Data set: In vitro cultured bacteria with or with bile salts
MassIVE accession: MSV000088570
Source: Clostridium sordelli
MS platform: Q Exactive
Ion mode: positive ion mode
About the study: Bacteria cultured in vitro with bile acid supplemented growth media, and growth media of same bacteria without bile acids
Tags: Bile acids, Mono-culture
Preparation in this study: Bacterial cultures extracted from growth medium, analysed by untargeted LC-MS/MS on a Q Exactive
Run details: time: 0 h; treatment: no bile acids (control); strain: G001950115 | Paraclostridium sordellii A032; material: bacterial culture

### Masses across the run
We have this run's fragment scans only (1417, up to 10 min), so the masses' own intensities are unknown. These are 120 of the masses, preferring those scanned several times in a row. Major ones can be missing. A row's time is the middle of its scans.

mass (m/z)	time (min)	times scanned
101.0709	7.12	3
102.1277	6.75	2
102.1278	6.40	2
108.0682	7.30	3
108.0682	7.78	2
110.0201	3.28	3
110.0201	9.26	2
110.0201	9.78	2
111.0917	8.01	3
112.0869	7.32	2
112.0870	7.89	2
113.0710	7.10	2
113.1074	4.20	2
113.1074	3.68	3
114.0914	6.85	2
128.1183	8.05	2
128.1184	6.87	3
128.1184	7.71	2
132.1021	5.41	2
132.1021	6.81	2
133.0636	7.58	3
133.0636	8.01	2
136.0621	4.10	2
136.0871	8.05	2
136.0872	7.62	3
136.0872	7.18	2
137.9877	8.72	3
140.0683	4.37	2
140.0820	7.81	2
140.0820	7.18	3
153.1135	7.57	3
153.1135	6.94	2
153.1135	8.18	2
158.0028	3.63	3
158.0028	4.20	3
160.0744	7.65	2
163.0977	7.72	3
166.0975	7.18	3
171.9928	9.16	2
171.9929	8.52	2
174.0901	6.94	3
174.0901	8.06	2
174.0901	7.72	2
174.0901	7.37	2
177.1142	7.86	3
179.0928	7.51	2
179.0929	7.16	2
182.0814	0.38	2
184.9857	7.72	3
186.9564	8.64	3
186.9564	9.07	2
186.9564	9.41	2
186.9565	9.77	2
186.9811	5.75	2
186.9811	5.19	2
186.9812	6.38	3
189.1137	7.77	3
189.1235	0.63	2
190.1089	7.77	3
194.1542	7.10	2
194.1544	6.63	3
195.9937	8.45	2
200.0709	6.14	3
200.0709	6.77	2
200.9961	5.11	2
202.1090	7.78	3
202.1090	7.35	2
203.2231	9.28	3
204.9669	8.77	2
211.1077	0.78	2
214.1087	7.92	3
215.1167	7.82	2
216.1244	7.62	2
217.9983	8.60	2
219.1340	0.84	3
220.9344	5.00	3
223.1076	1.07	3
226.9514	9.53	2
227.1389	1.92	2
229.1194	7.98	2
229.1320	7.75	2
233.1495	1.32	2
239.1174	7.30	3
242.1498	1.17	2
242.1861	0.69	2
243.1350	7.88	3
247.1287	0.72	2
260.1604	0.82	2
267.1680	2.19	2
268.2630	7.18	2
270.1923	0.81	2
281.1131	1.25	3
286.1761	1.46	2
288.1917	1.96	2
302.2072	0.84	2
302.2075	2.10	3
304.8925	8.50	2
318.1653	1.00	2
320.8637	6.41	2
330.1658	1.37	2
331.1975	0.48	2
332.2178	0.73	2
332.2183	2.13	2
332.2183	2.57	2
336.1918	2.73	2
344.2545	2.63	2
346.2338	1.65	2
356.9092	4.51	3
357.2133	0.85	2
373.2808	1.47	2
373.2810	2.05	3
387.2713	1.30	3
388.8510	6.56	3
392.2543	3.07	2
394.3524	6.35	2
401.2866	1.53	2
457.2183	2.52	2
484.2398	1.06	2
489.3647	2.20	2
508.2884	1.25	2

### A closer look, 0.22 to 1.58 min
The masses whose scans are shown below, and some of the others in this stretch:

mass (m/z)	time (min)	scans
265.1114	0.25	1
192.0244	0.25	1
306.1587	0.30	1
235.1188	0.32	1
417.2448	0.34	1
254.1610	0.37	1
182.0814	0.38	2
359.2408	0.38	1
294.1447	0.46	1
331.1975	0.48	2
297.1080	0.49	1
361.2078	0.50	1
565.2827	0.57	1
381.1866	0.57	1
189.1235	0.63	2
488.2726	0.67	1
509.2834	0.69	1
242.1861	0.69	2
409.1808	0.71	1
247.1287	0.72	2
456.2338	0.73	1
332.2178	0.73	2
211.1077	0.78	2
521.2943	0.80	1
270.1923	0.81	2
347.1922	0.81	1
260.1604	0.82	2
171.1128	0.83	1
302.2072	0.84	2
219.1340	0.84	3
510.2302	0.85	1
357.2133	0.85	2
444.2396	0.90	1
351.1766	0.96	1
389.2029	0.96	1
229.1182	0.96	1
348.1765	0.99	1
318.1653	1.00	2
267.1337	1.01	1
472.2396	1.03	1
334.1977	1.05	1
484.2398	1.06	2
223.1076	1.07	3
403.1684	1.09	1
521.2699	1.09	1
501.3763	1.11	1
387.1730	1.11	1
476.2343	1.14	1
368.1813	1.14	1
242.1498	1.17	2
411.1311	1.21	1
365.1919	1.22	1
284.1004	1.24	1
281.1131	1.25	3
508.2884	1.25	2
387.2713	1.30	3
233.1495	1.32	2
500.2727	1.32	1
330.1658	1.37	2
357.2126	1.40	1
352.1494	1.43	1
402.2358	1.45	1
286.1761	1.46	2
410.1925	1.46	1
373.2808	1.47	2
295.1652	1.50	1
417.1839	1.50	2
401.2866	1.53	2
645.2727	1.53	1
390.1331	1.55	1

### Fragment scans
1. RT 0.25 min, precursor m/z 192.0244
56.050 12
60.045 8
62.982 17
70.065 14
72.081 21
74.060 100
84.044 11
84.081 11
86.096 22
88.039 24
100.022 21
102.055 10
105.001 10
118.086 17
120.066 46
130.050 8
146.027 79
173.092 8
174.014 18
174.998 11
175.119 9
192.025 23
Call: Losses from the precursor: NH3 to 174.998, H2O to 174.014, C5H7NO3 to 62.982.

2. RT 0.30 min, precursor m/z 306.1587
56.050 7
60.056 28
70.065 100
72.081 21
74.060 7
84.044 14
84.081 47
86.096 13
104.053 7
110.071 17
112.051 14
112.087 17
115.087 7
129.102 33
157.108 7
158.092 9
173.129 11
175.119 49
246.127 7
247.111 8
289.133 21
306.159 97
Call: Best ion formula, uncertain: C11H24N5O3S+. This scan alone may not settle the call.
Assigned peaks:
  m/z 306.159 C11H24N5O3S+ (precursor)
  m/z 289.133 C11H21N4O3S+
  m/z 247.111 C10H19N2O3S+
  m/z 246.127 C10H20N3O2S+
  m/z 175.119 C6H15N4O2+
  m/z 173.129 C8H17N2O2+
  m/z 158.092 C6H12N3O2+
  m/z 157.108 C6H13N4O+
  m/z 129.102 C6H13N2O+
  m/z 115.087 C5H11N2O+
  m/z 112.087 C5H10N3+
  m/z 112.051 C4H6N3O+
  m/z 110.071 C5H8N3+
  m/z 104.053 C4H10NS+
  m/z 86.096 C5H12N+
  m/z 84.081 C5H10N+
  m/z 84.044 C4H6NO+
  m/z 74.060 C3H8NO+
  m/z 72.081 C4H10N+
  m/z 70.065 C4H8N+
  m/z 56.050 C3H6N+
Candidates for C11H23N5O3S [M+H]+, with the chance of each:
  Arginylmethionine, CSCCC(NC(=O)C(N)CCCNC(=N)N)C(=O)O, p=26%
  methionylarginine, CSCCC(N)C(=O)NC(CCCNC(=N)N)C(=O)O, p=3%
  other, p=71%

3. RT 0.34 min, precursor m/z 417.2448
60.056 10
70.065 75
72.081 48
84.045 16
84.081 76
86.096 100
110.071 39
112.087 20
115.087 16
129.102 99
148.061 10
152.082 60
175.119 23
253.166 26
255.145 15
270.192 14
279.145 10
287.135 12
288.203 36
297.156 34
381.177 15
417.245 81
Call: [M+H]+ of C17H32N6O6; a weak lead is Ile-Arg-Glu, CCC(C)C(N)C(=O)NC(CCCN=C(N)N)C(=O)NC(CCC(=O)O)C(=O)O or something close to it. Class: Polypeptides.
Assigned peaks:
  m/z 417.245 C17H33N6O6+ (precursor)
  m/z 297.156 C13H21N4O4+
  m/z 288.203 C12H26N5O3+
  m/z 287.135 C11H19N4O5+
  m/z 270.192 C12H24N5O2+
  m/z 255.145 C11H19N4O3+
  m/z 175.119 C6H15N4O2+
  m/z 152.082 C7H10N3O+
  m/z 148.061 C5H10NO4+
  m/z 129.102 C6H13N2O+
  m/z 115.087 C5H11N2O+
  m/z 112.087 C5H10N3+
  m/z 110.071 C5H8N3+
  m/z 86.096 C5H12N+
  m/z 84.081 C5H10N+
  m/z 84.045 C4H6NO+
  m/z 72.081 C4H10N+
  m/z 70.065 C4H8N+

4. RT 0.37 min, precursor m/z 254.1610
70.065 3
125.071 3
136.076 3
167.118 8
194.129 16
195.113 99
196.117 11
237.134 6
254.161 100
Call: [M+H]+ of C11H19N5O2; a weak lead is Verpacamide A, NC(N)=NCCCC1NC(=O)C2CCCN2C1=O or something close to it. Class: Carboxylic acids and derivatives.
Assigned peaks:
  m/z 254.161 C11H20N5O2+ (precursor)
  m/z 237.134 C11H17N4O2+
  m/z 195.113 C10H15N2O2+
  m/z 194.129 C10H16N3O+
  m/z 167.118 C9H15N2O+

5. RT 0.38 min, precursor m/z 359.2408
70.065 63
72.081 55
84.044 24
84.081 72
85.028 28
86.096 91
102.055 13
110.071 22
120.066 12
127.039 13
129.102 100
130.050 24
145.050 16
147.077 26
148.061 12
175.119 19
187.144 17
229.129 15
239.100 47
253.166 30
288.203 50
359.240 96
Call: By mass alone: 148.061 C5H10NO4+, 147.077 C5H11N2O3+, 145.050 C6H9O4+, 130.050 C5H8NO3+, 129.102 C6H13N2O+, 127.039 C6H7O3+, 120.066 C4H10NO3+, 110.071 C5H8N3+, 102.055 C4H8NO2+, 86.096 C5H12N+, 85.028 C4H5O2+, 84.081 C5H10N+, 84.044 C4H6NO+, 72.081 C4H10N+, 70.065 C4H8N+. Often a marker: 110.071 (histidine immonium), 86.096 (leucine or isoleucine immonium), 84.081 (lysine or pipecolate immonium); isomers are possible. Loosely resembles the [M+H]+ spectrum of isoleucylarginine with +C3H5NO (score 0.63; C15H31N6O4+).

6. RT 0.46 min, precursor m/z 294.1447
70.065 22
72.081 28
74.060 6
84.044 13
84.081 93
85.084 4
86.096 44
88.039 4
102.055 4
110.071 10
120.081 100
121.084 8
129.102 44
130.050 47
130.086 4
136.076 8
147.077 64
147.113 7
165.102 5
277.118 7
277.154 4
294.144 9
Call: [M+H]+ of C14H19N3O4; a weak lead is Gln-Phe, NC(=O)CCC(N)C(=O)NC(Cc1ccccc1)C(=O)O or something close to it. Class: Carboxylic acids and derivatives.
Assigned peaks:
  m/z 294.144 C14H20N3O4+ (precursor)
  m/z 277.118 C14H17N2O4+
  m/z 165.102 C9H13N2O+
  m/z 147.113 C6H15N2O2+
  m/z 147.077 C5H11N2O3+
  m/z 136.076 C8H10NO+
  m/z 130.086 C6H12NO2+
  m/z 130.050 C5H8NO3+
  m/z 129.102 C6H13N2O+
  m/z 120.081 C8H10N+
  m/z 110.071 C5H8N3+
  m/z 102.055 C4H8NO2+
  m/z 88.039 C3H6NO2+
  m/z 86.096 C5H12N+
  m/z 84.081 C5H10N+
  m/z 84.044 C4H6NO+
  m/z 74.060 C3H8NO+
  m/z 72.081 C4H10N+
  m/z 70.065 C4H8N+
Candidates for C14H19N3O4 [M+H]+, with the chance of each:
  Gln-Phe, NC(=O)CCC(N)C(=O)NC(Cc1ccccc1)C(=O)O, p=40%
  Phe-Gln, NC(=O)CCC(NC(=O)C(N)Cc1ccccc1)C(=O)O, p=3%
  other, p=57%

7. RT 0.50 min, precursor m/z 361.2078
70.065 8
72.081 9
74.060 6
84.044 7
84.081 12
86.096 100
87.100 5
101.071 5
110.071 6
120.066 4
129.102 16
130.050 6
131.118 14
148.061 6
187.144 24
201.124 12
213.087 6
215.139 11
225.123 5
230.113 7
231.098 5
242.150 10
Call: [M+H]+ of C15H28N4O6; a weak lead is Leu-Gln-Thr, CC(C)CC(N)C(=O)NC(CCC(N)=O)C(=O)NC(C(=O)O)C(C)O or something close to it.
Assigned peaks:
  m/z 242.150 C11H20N3O3+
  m/z 231.098 C9H15N2O5+
  m/z 230.113 C9H16N3O4+
  m/z 225.123 C11H17N2O3+
  m/z 215.139 C10H19N2O3+
  m/z 213.087 C9H13N2O4+
  m/z 201.124 C9H17N2O3+
  m/z 187.144 C9H19N2O2+
  m/z 148.061 C5H10NO4+
  m/z 131.118 C6H15N2O+
  m/z 130.050 C5H8NO3+
  m/z 129.102 C6H13N2O+
  m/z 120.066 C4H10NO3+
  m/z 110.071 C5H8N3+
  m/z 101.071 C4H9N2O+
  m/z 86.096 C5H12N+
  m/z 84.081 C5H10N+
  m/z 84.044 C4H6NO+
  m/z 74.060 C3H8NO+
  m/z 72.081 C4H10N+
  m/z 70.065 C4H8N+
Candidates for C15H28N4O6 [M+H]+, with the chance of each:
  Leu-Gln-Thr, CC(C)CC(N)C(=O)NC(CCC(N)=O)C(=O)NC(C(=O)O)C(C)O, p=33%
  Leu-Thr-Gln, CC(C)CC(N)C(=O)NC(C(=O)NC(CCC(N)=O)C(=O)O)C(C)O, p=5%
  Ile-Gln-Thr, CCC(C)C(N)C(=O)NC(CCC(N)=O)C(=O)NC(C(=O)O)C(C)O, p=5%
  other, p=57%

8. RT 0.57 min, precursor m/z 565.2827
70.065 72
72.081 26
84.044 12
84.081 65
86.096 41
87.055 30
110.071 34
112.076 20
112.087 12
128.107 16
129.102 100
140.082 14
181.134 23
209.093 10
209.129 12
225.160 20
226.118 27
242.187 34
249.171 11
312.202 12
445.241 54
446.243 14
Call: Candidate ion formulas, none certain: C22H41N6O11+, score 0.72. The first would be C22H40N6O11 as [M+H]+. If C22H41N6O11+: fragment formulas: 249.171 C13H21N4O+, 242.187 C12H24N3O2+, 226.118 C10H16N3O3+, 225.160 C12H21N2O2+, 209.129 C11H17N2O2+, 209.093 C10H13N2O3+, 181.134 C10H17N2O+, 140.082 C6H10N3O+, 129.102 C6H13N2O+, 128.107 C7H14NO+, 112.087 C5H10N3+, 112.076 C6H10NO+, 110.071 C5H8N3+, 87.055 C3H7N2O+, 86.096 C5H12N+, 84.081 C5H10N+, 84.044 C4H6NO+, 72.081 C4H10N+, 70.065 C4H8N+.

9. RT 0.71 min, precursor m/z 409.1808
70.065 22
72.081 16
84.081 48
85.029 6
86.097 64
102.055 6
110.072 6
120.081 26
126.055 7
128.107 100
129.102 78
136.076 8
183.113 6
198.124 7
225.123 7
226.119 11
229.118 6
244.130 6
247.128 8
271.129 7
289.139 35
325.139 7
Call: Best ion formula, uncertain: C16H29N2O10+.
Assigned peaks:
  m/z 325.139 C15H21N2O6+
  m/z 289.139 C12H21N2O6+
  m/z 271.129 C12H19N2O5+
  m/z 247.128 C10H19N2O5+
  m/z 229.118 C10H17N2O4+
  m/z 225.123 C11H17N2O3+
  m/z 183.113 C9H15N2O2+
  m/z 136.076 C8H10NO+
  m/z 129.102 C6H13N2O+
  m/z 128.107 C7H14NO+
  m/z 126.055 C6H8NO2+
  m/z 120.081 C8H10N+
  m/z 102.055 C4H8NO2+
  m/z 86.097 C5H12N+
  m/z 85.029 C4H5O2+
  m/z 84.081 C5H10N+
  m/z 72.081 C4H10N+
  m/z 70.065 C4H8N+
Candidates for C16H28N2O10 [M+H]+, with the chance of each:
  N-(1-deoxyfructos-1-yl)-isoleucyl-aspartate, CCC(C)C(NCC1(O)OCC(O)C(O)C1O)C(=O)NC(CC(=O)O)C(=O)O, p=22%
  other, p=78%

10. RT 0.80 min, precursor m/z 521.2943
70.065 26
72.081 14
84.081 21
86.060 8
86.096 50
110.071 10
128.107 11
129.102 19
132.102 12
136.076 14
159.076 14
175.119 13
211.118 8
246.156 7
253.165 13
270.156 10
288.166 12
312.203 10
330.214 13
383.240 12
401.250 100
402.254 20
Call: By mass alone: 159.076 C6H11N2O3+, 136.076 C8H10NO+, 132.102 C6H14NO2+, 129.102 C6H13N2O+, 128.107 C7H14NO+, 110.071 C5H8N3+, 86.096 C5H12N+, 86.060 C4H8NO+, 84.081 C5H10N+, 72.081 C4H10N+, 70.065 C4H8N+. Often a marker: 86.096 (leucine or isoleucine immonium), 84.081 (lysine or pipecolate immonium), 70.065 (proline immonium); isomers are possible.

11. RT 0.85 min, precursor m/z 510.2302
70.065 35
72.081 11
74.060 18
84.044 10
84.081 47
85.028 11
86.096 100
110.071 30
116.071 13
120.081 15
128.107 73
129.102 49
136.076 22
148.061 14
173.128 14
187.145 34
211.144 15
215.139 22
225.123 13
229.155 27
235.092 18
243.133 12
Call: Ion C20H36N3O12+, likely [M+H]+ of C20H35N3O12; structure open. This scan alone may not settle the call.
Assigned peaks:
  m/z 243.133 C11H19N2O4+
  m/z 235.092 C8H15N2O6+
  m/z 229.155 C11H21N2O3+
  m/z 225.123 C11H17N2O3+
  m/z 215.139 C10H19N2O3+
  m/z 211.144 C11H19N2O2+
  m/z 187.145 C9H19N2O2+
  m/z 173.128 C8H17N2O2+
  m/z 148.061 C5H10NO4+
  m/z 136.076 C8H10NO+
  m/z 129.102 C6H13N2O+
  m/z 128.107 C7H14NO+
  m/z 120.081 C8H10N+
  m/z 116.071 C5H10NO2+
  m/z 110.071 C5H8N3+
  m/z 86.096 C5H12N+
  m/z 85.028 C4H5O2+
  m/z 84.081 C5H10N+
  m/z 84.044 C4H6NO+
  m/z 74.060 C3H8NO+
  m/z 72.081 C4H10N+
  m/z 70.065 C4H8N+

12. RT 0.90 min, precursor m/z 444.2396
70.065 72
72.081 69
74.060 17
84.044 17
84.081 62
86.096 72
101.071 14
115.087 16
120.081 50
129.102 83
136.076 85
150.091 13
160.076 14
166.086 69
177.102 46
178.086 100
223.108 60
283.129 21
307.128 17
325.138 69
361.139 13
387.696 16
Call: By mass alone: 150.091 C9H12NO+, 136.076 C8H10NO+, 129.102 C6H13N2O+, 120.081 C8H10N+, 115.087 C5H11N2O+, 101.071 C4H9N2O+, 86.096 C5H12N+, 84.081 C5H10N+, 84.044 C4H6NO+, 74.060 C3H8NO+, 72.081 C4H10N+, 70.065 C4H8N+. Often a marker: 136.076 (tyrosine immonium), 120.081 (phenylalanine immonium), 86.096 (leucine or isoleucine immonium); isomers are possible.

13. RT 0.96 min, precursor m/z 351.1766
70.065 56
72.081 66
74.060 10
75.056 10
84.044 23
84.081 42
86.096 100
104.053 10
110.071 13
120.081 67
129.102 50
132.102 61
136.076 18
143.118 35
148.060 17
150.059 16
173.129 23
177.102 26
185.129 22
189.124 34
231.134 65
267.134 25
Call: Ion C14H27N2O8+, likely [M+H]+ of C14H26N2O8; structure open. Class: Carboxylic acids and derivatives. This scan alone may not settle the call.
Assigned peaks:
  m/z 267.134 C13H19N2O4+
  m/z 231.134 C10H19N2O4+
  m/z 189.124 C8H17N2O3+
  m/z 185.129 C9H17N2O2+
  m/z 177.102 C10H13N2O+
  m/z 173.129 C8H17N2O2+
  m/z 148.060 C5H10NO4+
  m/z 143.118 C7H15N2O+
  m/z 136.076 C8H10NO+
  m/z 132.102 C6H14NO2+
  m/z 129.102 C6H13N2O+
  m/z 120.081 C8H10N+
  m/z 86.096 C5H12N+
  m/z 84.081 C5H10N+
  m/z 84.044 C4H6NO+
  m/z 75.056 C2H7N2O+
  m/z 74.060 C3H8NO+
  m/z 72.081 C4H10N+
  m/z 70.065 C4H8N+

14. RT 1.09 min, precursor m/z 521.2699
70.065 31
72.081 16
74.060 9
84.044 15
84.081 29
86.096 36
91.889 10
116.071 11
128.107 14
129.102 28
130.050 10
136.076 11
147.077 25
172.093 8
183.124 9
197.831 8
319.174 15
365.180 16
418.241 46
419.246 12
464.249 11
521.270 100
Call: By mass alone: 147.077 C5H11N2O3+, 136.076 C8H10NO+, 130.050 C5H8NO3+, 129.102 C6H13N2O+, 128.107 C7H14NO+, 116.071 C5H10NO2+, 86.096 C5H12N+, 84.081 C5H10N+, 84.044 C4H6NO+, 74.060 C3H8NO+, 72.081 C4H10N+, 70.065 C4H8N+. Often a marker: 136.076 (tyrosine immonium), 86.096 (leucine or isoleucine immonium), 84.081 (lysine or pipecolate immonium); isomers are possible.

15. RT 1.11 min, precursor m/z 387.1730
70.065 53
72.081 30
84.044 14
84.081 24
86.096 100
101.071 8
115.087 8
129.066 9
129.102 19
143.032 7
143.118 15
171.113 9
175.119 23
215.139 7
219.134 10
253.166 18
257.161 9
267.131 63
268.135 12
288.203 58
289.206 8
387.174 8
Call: Ion C15H28N2NaO8+, likely [M+Na]+ of C15H28N2O8; structure open. Class: Carboxylic acids and derivatives. This ion alone may not settle the call.
Assigned peaks:
  m/z 387.174 C15H28N2NaO8+ (precursor)
  m/z 267.131 C11H20N2NaO4+
  m/z 253.166 C11H25O6+
  m/z 219.134 C9H19N2O4+
  m/z 215.139 C10H19N2O3+
  m/z 171.113 C8H15N2O2+
  m/z 143.118 C7H15N2O+
  m/z 143.032 C4H8NaO4+
  m/z 129.102 C6H13N2O+
  m/z 129.066 C5H9N2O2+
  m/z 115.087 C5H11N2O+
  m/z 101.071 C4H9N2O+
  m/z 86.096 C5H12N+
  m/z 84.081 C5H10N+
  m/z 84.044 C4H6NO+
  m/z 72.081 C4H10N+
  m/z 70.065 C4H8N+

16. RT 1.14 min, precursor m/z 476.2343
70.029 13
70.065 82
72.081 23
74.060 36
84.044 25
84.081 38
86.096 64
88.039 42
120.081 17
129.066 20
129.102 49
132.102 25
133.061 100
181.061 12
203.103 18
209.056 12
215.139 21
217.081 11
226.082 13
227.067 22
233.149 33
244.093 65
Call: Ion C19H34N5O9+, likely [M+H]+ of C19H33N5O9; structure open.
Assigned peaks:
  m/z 244.093 C9H14N3O5+
  m/z 233.149 C10H21N2O4+
  m/z 227.067 C9H11N2O5+
  m/z 226.082 C9H12N3O4+
  m/z 217.081 C8H13N2O5+
  m/z 215.139 C10H19N2O3+
  m/z 209.056 C9H9N2O4+
  m/z 203.103 C8H15N2O4+
  m/z 181.061 C8H9N2O3+
  m/z 133.061 C4H9N2O3+
  m/z 132.102 C6H14NO2+
  m/z 129.102 C6H13N2O+
  m/z 129.066 C5H9N2O2+
  m/z 120.081 C8H10N+
  m/z 88.039 C3H6NO2+
  m/z 86.096 C5H12N+
  m/z 84.081 C5H10N+
  m/z 84.044 C4H6NO+
  m/z 74.060 C3H8NO+
  m/z 72.081 C4H10N+
  m/z 70.065 C4H8N+
  m/z 70.029 C3H4NO+

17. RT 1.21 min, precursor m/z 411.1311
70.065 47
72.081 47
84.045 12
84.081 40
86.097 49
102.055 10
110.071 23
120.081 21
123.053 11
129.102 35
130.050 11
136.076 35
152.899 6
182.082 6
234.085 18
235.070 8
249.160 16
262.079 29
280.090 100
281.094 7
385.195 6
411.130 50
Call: Best ion formula, uncertain: C15H24N4NaO6S+.
Assigned peaks:
  m/z 411.130 C15H24N4NaO6S+ (precursor)
  m/z 280.090 C10H15N3NaO5+
  m/z 262.079 C10H13N3NaO4+
  m/z 249.160 C14H21N2O2+
  m/z 235.070 C9H12N2NaO4+
  m/z 234.085 C9H13N3NaO3+
  m/z 182.082 C9H12NO3+
  m/z 136.076 C8H10NO+
  m/z 130.050 C5H8NO3+
  m/z 129.102 C6H13N2O+
  m/z 123.053 C4H8N2NaO+
  m/z 120.081 C8H10N+
  m/z 110.071 C5H8N3+
  m/z 102.055 C4H8NO2+
  m/z 86.097 C5H12N+
  m/z 84.081 C5H10N+
  m/z 84.045 C4H6NO+
  m/z 72.081 C4H10N+
  m/z 70.065 C4H8N+
Candidates for C15H24N4O6S [M+Na]+, with the chance of each:
  CSCCC(NC(=O)C(CCC(N)=O)NC(=O)C1CCC(=O)N1)C(=O)O (in silico), p=16%
  other, p=84%

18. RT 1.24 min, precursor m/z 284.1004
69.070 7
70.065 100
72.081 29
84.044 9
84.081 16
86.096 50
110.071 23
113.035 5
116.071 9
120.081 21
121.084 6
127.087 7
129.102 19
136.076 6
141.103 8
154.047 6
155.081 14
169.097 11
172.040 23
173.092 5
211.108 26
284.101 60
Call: Best ion formula, uncertain: C10H19KN3O4+.
Assigned peaks:
  m/z 284.101 C10H19KN3O4+ (precursor)
  m/z 211.108 C10H15N2O3+
  m/z 173.092 C7H13N2O3+
  m/z 172.040 C8H9KN2+•
  m/z 169.097 C8H13N2O2+
  m/z 155.081 C7H11N2O2+
  m/z 141.103 C7H13N2O+
  m/z 136.076 C8H10NO+
  m/z 129.102 C6H13N2O+
  m/z 127.087 C6H11N2O+
  m/z 120.081 C8H10N+
  m/z 116.071 C5H10NO2+
  m/z 113.035 C4H5N2O2+
  m/z 110.071 C5H8N3+
  m/z 86.096 C5H12N+
  m/z 84.081 C5H10N+
  m/z 84.044 C4H6NO+
  m/z 72.081 C4H10N+
  m/z 70.065 C4H8N+
  m/z 69.070 C5H9+

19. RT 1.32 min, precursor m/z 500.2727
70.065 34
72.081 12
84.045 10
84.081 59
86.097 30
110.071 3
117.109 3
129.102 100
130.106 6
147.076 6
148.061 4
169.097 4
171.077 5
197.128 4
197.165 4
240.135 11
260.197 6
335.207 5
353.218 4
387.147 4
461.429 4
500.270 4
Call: Best ion formula, uncertain: C22H38N5O8+.
Assigned peaks:
  m/z 500.270 C22H38N5O8+ (precursor)
  m/z 260.197 C12H26N3O3+
  m/z 240.135 C11H18N3O3+
  m/z 197.165 C11H21N2O+
  m/z 197.128 C10H17N2O2+
  m/z 171.077 C7H11N2O3+
  m/z 169.097 C8H13N2O2+
  m/z 148.061 C5H10NO4+
  m/z 147.076 C5H11N2O3+
  m/z 129.102 C6H13N2O+
  m/z 86.097 C5H12N+
  m/z 84.081 C5H10N+
  m/z 84.045 C4H6NO+
  m/z 72.081 C4H10N+
  m/z 70.065 C4H8N+

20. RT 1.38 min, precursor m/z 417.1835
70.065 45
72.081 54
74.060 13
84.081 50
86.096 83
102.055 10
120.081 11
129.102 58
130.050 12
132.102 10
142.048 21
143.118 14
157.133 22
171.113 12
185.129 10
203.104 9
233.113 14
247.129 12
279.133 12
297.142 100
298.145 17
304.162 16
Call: Best ion formula, uncertain: C16H30N2NaO9+.
Assigned peaks:
  m/z 297.142 C12H22N2NaO5+
  m/z 279.133 C12H20N2NaO4+
  m/z 247.129 C10H19N2O5+
  m/z 233.113 C9H17N2O5+
  m/z 185.129 C9H17N2O2+
  m/z 171.113 C8H15N2O2+
  m/z 157.133 C8H17N2O+
  m/z 143.118 C7H15N2O+
  m/z 142.048 C4H9NNaO3+
  m/z 132.102 C6H14NO2+
  m/z 130.050 C5H8NO3+
  m/z 129.102 C6H13N2O+
  m/z 120.081 C8H10N+
  m/z 102.055 C4H8NO2+
  m/z 86.096 C5H12N+
  m/z 84.081 C5H10N+
  m/z 74.060 C3H8NO+
  m/z 72.081 C4H10N+
  m/z 70.065 C4H8N+

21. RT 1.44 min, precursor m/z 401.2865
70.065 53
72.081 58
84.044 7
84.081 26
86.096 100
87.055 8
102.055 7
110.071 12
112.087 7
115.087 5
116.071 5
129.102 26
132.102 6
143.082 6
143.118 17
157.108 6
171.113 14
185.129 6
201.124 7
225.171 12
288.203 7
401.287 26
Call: [M+H]+ of C18H36N6O4; a weak lead is Arg-Ile-Leu, CCC(C)C(NC(=O)C(N)CCCN=C(N)N)C(=O)NC(CC(C)C)C(=O)O or something close to it.
Assigned peaks:
  m/z 401.287 C18H37N6O4+ (precursor)
  m/z 288.203 C12H26N5O3+
  m/z 225.171 C11H21N4O+
  m/z 201.124 C9H17N2O3+
  m/z 185.129 C9H17N2O2+
  m/z 171.113 C8H15N2O2+
  m/z 157.108 C6H13N4O+
  m/z 143.118 C7H15N2O+
  m/z 143.082 C6H11N2O2+
  m/z 132.102 C6H14NO2+
  m/z 129.102 C6H13N2O+
  m/z 116.071 C5H10NO2+
  m/z 115.087 C5H11N2O+
  m/z 112.087 C5H10N3+
  m/z 110.071 C5H8N3+
  m/z 102.055 C4H8NO2+
  m/z 87.055 C3H7N2O+
  m/z 86.096 C5H12N+
  m/z 84.081 C5H10N+
  m/z 84.044 C4H6NO+
  m/z 72.081 C4H10N+
  m/z 70.065 C4H8N+

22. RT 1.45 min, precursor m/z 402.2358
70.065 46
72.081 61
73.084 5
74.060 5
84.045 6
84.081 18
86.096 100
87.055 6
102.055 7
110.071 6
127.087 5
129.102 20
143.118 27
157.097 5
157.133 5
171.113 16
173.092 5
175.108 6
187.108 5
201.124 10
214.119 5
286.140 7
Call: Ion C17H32N5O6+, likely [M+H]+ of C17H31N5O6; structure open. This scan alone may not settle the call.
Assigned peaks:
  m/z 286.140 C12H20N3O5+
  m/z 214.119 C9H16N3O3+
  m/z 201.124 C9H17N2O3+
  m/z 187.108 C8H15N2O3+
  m/z 175.108 C7H15N2O3+
  m/z 173.092 C7H13N2O3+
  m/z 171.113 C8H15N2O2+
  m/z 157.133 C8H17N2O+
  m/z 157.097 C7H13N2O2+
  m/z 143.118 C7H15N2O+
  m/z 129.102 C6H13N2O+
  m/z 127.087 C6H11N2O+
  m/z 110.071 C5H8N3+
  m/z 102.055 C4H8NO2+
  m/z 87.055 C3H7N2O+
  m/z 86.096 C5H12N+
  m/z 84.081 C5H10N+
  m/z 84.045 C4H6NO+
  m/z 74.060 C3H8NO+
  m/z 72.081 C4H10N+
  m/z 70.065 C4H8N+

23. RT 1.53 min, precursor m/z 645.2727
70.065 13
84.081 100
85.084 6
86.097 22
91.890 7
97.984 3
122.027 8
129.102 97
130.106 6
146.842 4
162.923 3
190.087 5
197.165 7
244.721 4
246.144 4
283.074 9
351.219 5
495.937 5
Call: Best ion formula, uncertain: C27H45N6O8S2+.
Assigned peaks:
  m/z 197.165 C11H21N2O+
  m/z 190.087 C11H12NO2+
  m/z 129.102 C6H13N2O+
  m/z 122.027 C3H8NO2S+
  m/z 86.097 C5H12N+
  m/z 84.081 C5H10N+
  m/z 70.065 C4H8N+
Candidates for C27H44N6O8S2 [M+H]+, with the chance of each:
  CCC(C)C(NC(=O)C(N)CCCCN)C(=O)NC(Cc1ccc(O)cc1)C(=O)NC(CSSCC(N)C(=O)O)C(=O)O (in silico), p=7%
  CC(C)CC(NC(=O)C(N)CCCCN)C(=O)NC(Cc1ccc(O)cc1)C(=O)NC(CSSCC(N)C(=O)O)C(=O)O (in silico), p=4%
  other, p=89%

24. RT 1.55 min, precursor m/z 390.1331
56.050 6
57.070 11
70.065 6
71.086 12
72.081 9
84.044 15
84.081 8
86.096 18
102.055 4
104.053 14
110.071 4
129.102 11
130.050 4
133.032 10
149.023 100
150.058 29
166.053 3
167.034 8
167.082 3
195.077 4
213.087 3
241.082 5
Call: [M+H-H2O]+ of C15H25N3O8S; a weak lead is Glu-Glu-Met, CSCCC(NC(=O)C(CCC(=O)O)NC(=O)C(N)CCC(=O)O)C(=O)O or something close to it.
Assigned peaks:
  m/z 241.082 C10H13N2O5+
  m/z 167.034 C8H7O4+
  m/z 150.058 C5H12NO2S+
  m/z 149.023 C8H5O3+
  m/z 133.032 C5H9O2S+
  m/z 130.050 C5H8NO3+
  m/z 129.102 C6H13N2O+
  m/z 104.053 C4H10NS+
  m/z 102.055 C4H8NO2+
  m/z 86.096 C5H12N+
  m/z 84.081 C5H10N+
  m/z 84.044 C4H6NO+
  m/z 72.081 C4H10N+
  m/z 71.086 C5H11+
  m/z 70.065 C4H8N+
  m/z 57.070 C4H9+
  m/z 56.050 C3H6N+
Candidates, with the chance of each:
  Glu-Glu-Met, CSCCC(NC(=O)C(CCC(=O)O)NC(=O)C(N)CCC(=O)O)C(=O)O as [M+H-H2O]+, p=16%
  CSCCC(NC(=O)C(CCC(=O)O)NC(=O)C1CCC(=O)N1)C(=O)O as [M+H]+ (in silico), p=3%
  other, p=81%

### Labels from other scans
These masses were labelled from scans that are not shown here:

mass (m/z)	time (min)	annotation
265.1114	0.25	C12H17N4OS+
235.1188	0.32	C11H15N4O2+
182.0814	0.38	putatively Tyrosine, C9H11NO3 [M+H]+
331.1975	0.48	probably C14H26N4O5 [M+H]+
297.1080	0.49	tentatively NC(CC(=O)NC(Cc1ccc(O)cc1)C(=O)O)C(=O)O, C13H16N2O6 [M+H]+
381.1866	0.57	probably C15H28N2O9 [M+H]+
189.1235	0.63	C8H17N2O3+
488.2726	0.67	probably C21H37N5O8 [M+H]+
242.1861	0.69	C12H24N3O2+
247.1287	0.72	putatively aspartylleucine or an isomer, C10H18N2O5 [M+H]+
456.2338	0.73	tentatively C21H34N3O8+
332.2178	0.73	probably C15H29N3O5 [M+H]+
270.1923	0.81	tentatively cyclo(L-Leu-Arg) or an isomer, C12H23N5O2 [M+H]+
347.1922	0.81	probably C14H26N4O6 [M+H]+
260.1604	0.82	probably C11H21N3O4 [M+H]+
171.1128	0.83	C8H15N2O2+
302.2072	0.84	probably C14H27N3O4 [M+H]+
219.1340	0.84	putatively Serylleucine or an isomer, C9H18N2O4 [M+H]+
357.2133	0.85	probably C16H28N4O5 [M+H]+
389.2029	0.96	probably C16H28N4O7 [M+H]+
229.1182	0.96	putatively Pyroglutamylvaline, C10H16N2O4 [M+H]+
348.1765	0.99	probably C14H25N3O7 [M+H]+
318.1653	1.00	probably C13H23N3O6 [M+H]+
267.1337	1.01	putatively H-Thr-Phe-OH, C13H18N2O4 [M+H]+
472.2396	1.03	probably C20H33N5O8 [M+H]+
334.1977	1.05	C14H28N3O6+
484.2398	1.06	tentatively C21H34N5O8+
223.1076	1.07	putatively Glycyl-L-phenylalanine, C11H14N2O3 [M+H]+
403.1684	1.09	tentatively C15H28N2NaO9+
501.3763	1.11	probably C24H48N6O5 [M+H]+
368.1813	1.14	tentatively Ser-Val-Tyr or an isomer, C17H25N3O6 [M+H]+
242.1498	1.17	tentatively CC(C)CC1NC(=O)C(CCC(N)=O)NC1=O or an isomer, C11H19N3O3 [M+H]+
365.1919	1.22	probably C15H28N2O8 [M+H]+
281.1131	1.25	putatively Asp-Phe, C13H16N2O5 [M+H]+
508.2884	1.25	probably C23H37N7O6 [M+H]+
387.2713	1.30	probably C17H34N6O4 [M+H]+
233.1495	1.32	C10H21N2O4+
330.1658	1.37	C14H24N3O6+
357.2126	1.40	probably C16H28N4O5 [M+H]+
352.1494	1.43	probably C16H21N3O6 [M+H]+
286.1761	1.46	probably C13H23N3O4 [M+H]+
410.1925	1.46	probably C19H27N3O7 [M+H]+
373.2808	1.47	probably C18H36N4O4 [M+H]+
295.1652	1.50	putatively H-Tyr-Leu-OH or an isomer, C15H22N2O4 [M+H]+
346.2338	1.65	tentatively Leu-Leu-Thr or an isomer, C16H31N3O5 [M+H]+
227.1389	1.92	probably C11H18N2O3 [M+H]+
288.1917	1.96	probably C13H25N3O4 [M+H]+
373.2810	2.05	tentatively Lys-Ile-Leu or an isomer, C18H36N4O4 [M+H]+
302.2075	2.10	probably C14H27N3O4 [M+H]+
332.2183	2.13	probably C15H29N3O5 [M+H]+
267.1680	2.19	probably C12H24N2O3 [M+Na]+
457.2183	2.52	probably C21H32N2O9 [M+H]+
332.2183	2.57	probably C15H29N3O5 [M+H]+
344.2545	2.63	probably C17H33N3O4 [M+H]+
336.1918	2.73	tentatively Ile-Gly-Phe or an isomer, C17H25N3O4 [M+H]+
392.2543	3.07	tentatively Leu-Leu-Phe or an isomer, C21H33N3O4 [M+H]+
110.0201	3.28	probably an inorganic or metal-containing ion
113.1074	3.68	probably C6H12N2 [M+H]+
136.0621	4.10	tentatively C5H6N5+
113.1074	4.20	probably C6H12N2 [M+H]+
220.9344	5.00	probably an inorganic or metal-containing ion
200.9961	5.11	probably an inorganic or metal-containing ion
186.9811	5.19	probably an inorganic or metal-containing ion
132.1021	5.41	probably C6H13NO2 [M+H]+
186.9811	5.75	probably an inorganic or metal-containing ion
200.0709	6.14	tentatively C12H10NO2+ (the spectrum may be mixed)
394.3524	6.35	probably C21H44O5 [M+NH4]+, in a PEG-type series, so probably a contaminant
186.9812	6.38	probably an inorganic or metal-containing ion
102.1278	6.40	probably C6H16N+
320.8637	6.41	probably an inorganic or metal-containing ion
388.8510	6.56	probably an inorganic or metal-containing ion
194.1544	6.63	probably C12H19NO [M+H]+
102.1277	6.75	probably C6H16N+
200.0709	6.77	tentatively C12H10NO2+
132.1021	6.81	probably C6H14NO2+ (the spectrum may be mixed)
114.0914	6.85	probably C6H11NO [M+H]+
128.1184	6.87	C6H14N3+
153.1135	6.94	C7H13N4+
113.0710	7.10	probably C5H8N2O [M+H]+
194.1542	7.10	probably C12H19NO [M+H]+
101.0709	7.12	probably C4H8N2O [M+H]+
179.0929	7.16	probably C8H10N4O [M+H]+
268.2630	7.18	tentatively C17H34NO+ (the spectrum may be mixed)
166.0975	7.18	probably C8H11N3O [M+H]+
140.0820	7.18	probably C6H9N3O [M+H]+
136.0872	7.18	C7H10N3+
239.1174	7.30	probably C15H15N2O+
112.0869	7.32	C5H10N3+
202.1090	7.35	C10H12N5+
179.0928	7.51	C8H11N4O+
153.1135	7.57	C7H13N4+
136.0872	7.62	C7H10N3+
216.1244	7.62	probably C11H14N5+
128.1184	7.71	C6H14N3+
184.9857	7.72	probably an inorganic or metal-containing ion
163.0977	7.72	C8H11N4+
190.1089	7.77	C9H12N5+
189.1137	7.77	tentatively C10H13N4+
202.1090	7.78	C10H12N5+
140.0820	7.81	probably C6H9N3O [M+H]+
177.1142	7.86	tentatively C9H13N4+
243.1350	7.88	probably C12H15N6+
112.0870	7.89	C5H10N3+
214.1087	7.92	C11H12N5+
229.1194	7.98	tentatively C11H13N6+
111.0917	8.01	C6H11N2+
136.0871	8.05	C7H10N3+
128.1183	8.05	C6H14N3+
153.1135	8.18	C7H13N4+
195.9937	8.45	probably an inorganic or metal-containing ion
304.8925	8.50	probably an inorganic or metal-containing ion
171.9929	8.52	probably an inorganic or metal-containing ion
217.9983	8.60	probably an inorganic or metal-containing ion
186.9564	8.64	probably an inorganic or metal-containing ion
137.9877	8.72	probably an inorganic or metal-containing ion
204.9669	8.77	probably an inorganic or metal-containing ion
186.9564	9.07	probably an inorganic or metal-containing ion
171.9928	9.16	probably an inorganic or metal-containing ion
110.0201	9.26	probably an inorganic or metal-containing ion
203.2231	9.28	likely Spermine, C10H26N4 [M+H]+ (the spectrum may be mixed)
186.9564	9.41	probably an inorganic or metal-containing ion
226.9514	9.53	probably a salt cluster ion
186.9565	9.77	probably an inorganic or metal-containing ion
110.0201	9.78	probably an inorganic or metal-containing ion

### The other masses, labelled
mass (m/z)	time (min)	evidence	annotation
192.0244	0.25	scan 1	unknown
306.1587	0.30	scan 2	tentatively C11H24N5O3S+
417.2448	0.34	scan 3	tentatively Ile-Arg-Glu or an isomer, C17H32N6O6 [M+H]+
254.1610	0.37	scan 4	tentatively Verpacamide A or an isomer, C11H19N5O2 [M+H]+
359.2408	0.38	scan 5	unknown
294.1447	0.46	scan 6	tentatively Gln-Phe or an isomer, C14H19N3O4 [M+H]+
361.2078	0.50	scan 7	tentatively Leu-Gln-Thr or an isomer, C15H28N4O6 [M+H]+
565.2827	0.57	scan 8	unknown
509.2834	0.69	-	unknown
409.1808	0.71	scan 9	tentatively C16H29N2O10+
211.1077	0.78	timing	probably [M+H-2H2O]+ of the molecule that gives 247.1287 (putatively aspartylleucine or an isomer)
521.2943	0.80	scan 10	unknown
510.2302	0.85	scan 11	probably C20H35N3O12 [M+H]+
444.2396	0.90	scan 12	unknown
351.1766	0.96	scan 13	probably C14H26N2O8 [M+H]+
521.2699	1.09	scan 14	unknown
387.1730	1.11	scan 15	probably C15H28N2O8 [M+Na]+
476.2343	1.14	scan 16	probably C19H33N5O9 [M+H]+
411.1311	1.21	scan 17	tentatively C15H24N4NaO6S+
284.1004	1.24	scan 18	tentatively C10H19KN3O4+
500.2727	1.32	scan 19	tentatively C22H38N5O8+
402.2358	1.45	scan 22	probably C17H31N5O6 [M+H]+
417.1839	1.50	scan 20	tentatively C16H30N2NaO9+
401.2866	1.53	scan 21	tentatively Arg-Ile-Leu or an isomer, C18H36N6O4 [M+H]+
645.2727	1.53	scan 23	tentatively C27H45N6O8S2+
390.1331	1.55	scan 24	tentatively Glu-Glu-Met or an isomer, C15H25N3O8S [M+H-H2O]+
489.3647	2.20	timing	probably [2M+H]+ of the molecule that gives 267.1680 (C12H24N2O3)
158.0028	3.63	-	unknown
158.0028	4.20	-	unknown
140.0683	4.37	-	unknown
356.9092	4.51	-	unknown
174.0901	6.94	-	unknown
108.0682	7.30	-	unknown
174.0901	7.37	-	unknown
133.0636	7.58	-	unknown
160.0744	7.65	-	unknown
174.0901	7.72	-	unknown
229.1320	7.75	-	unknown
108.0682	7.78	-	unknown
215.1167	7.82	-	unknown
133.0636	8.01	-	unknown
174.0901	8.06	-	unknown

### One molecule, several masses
- At 0.72 min, 2 masses probably come from one molecule, putatively aspartylleucine or an isomer (C10H18N2O5): 247.1287 [M+H]+ and 211.1077 [M+H-2H2O]+.
- At 2.19 min, 2 masses probably come from one molecule, C12H24N2O3: 267.1680 [M+Na]+ and 489.3647 [2M+H]+.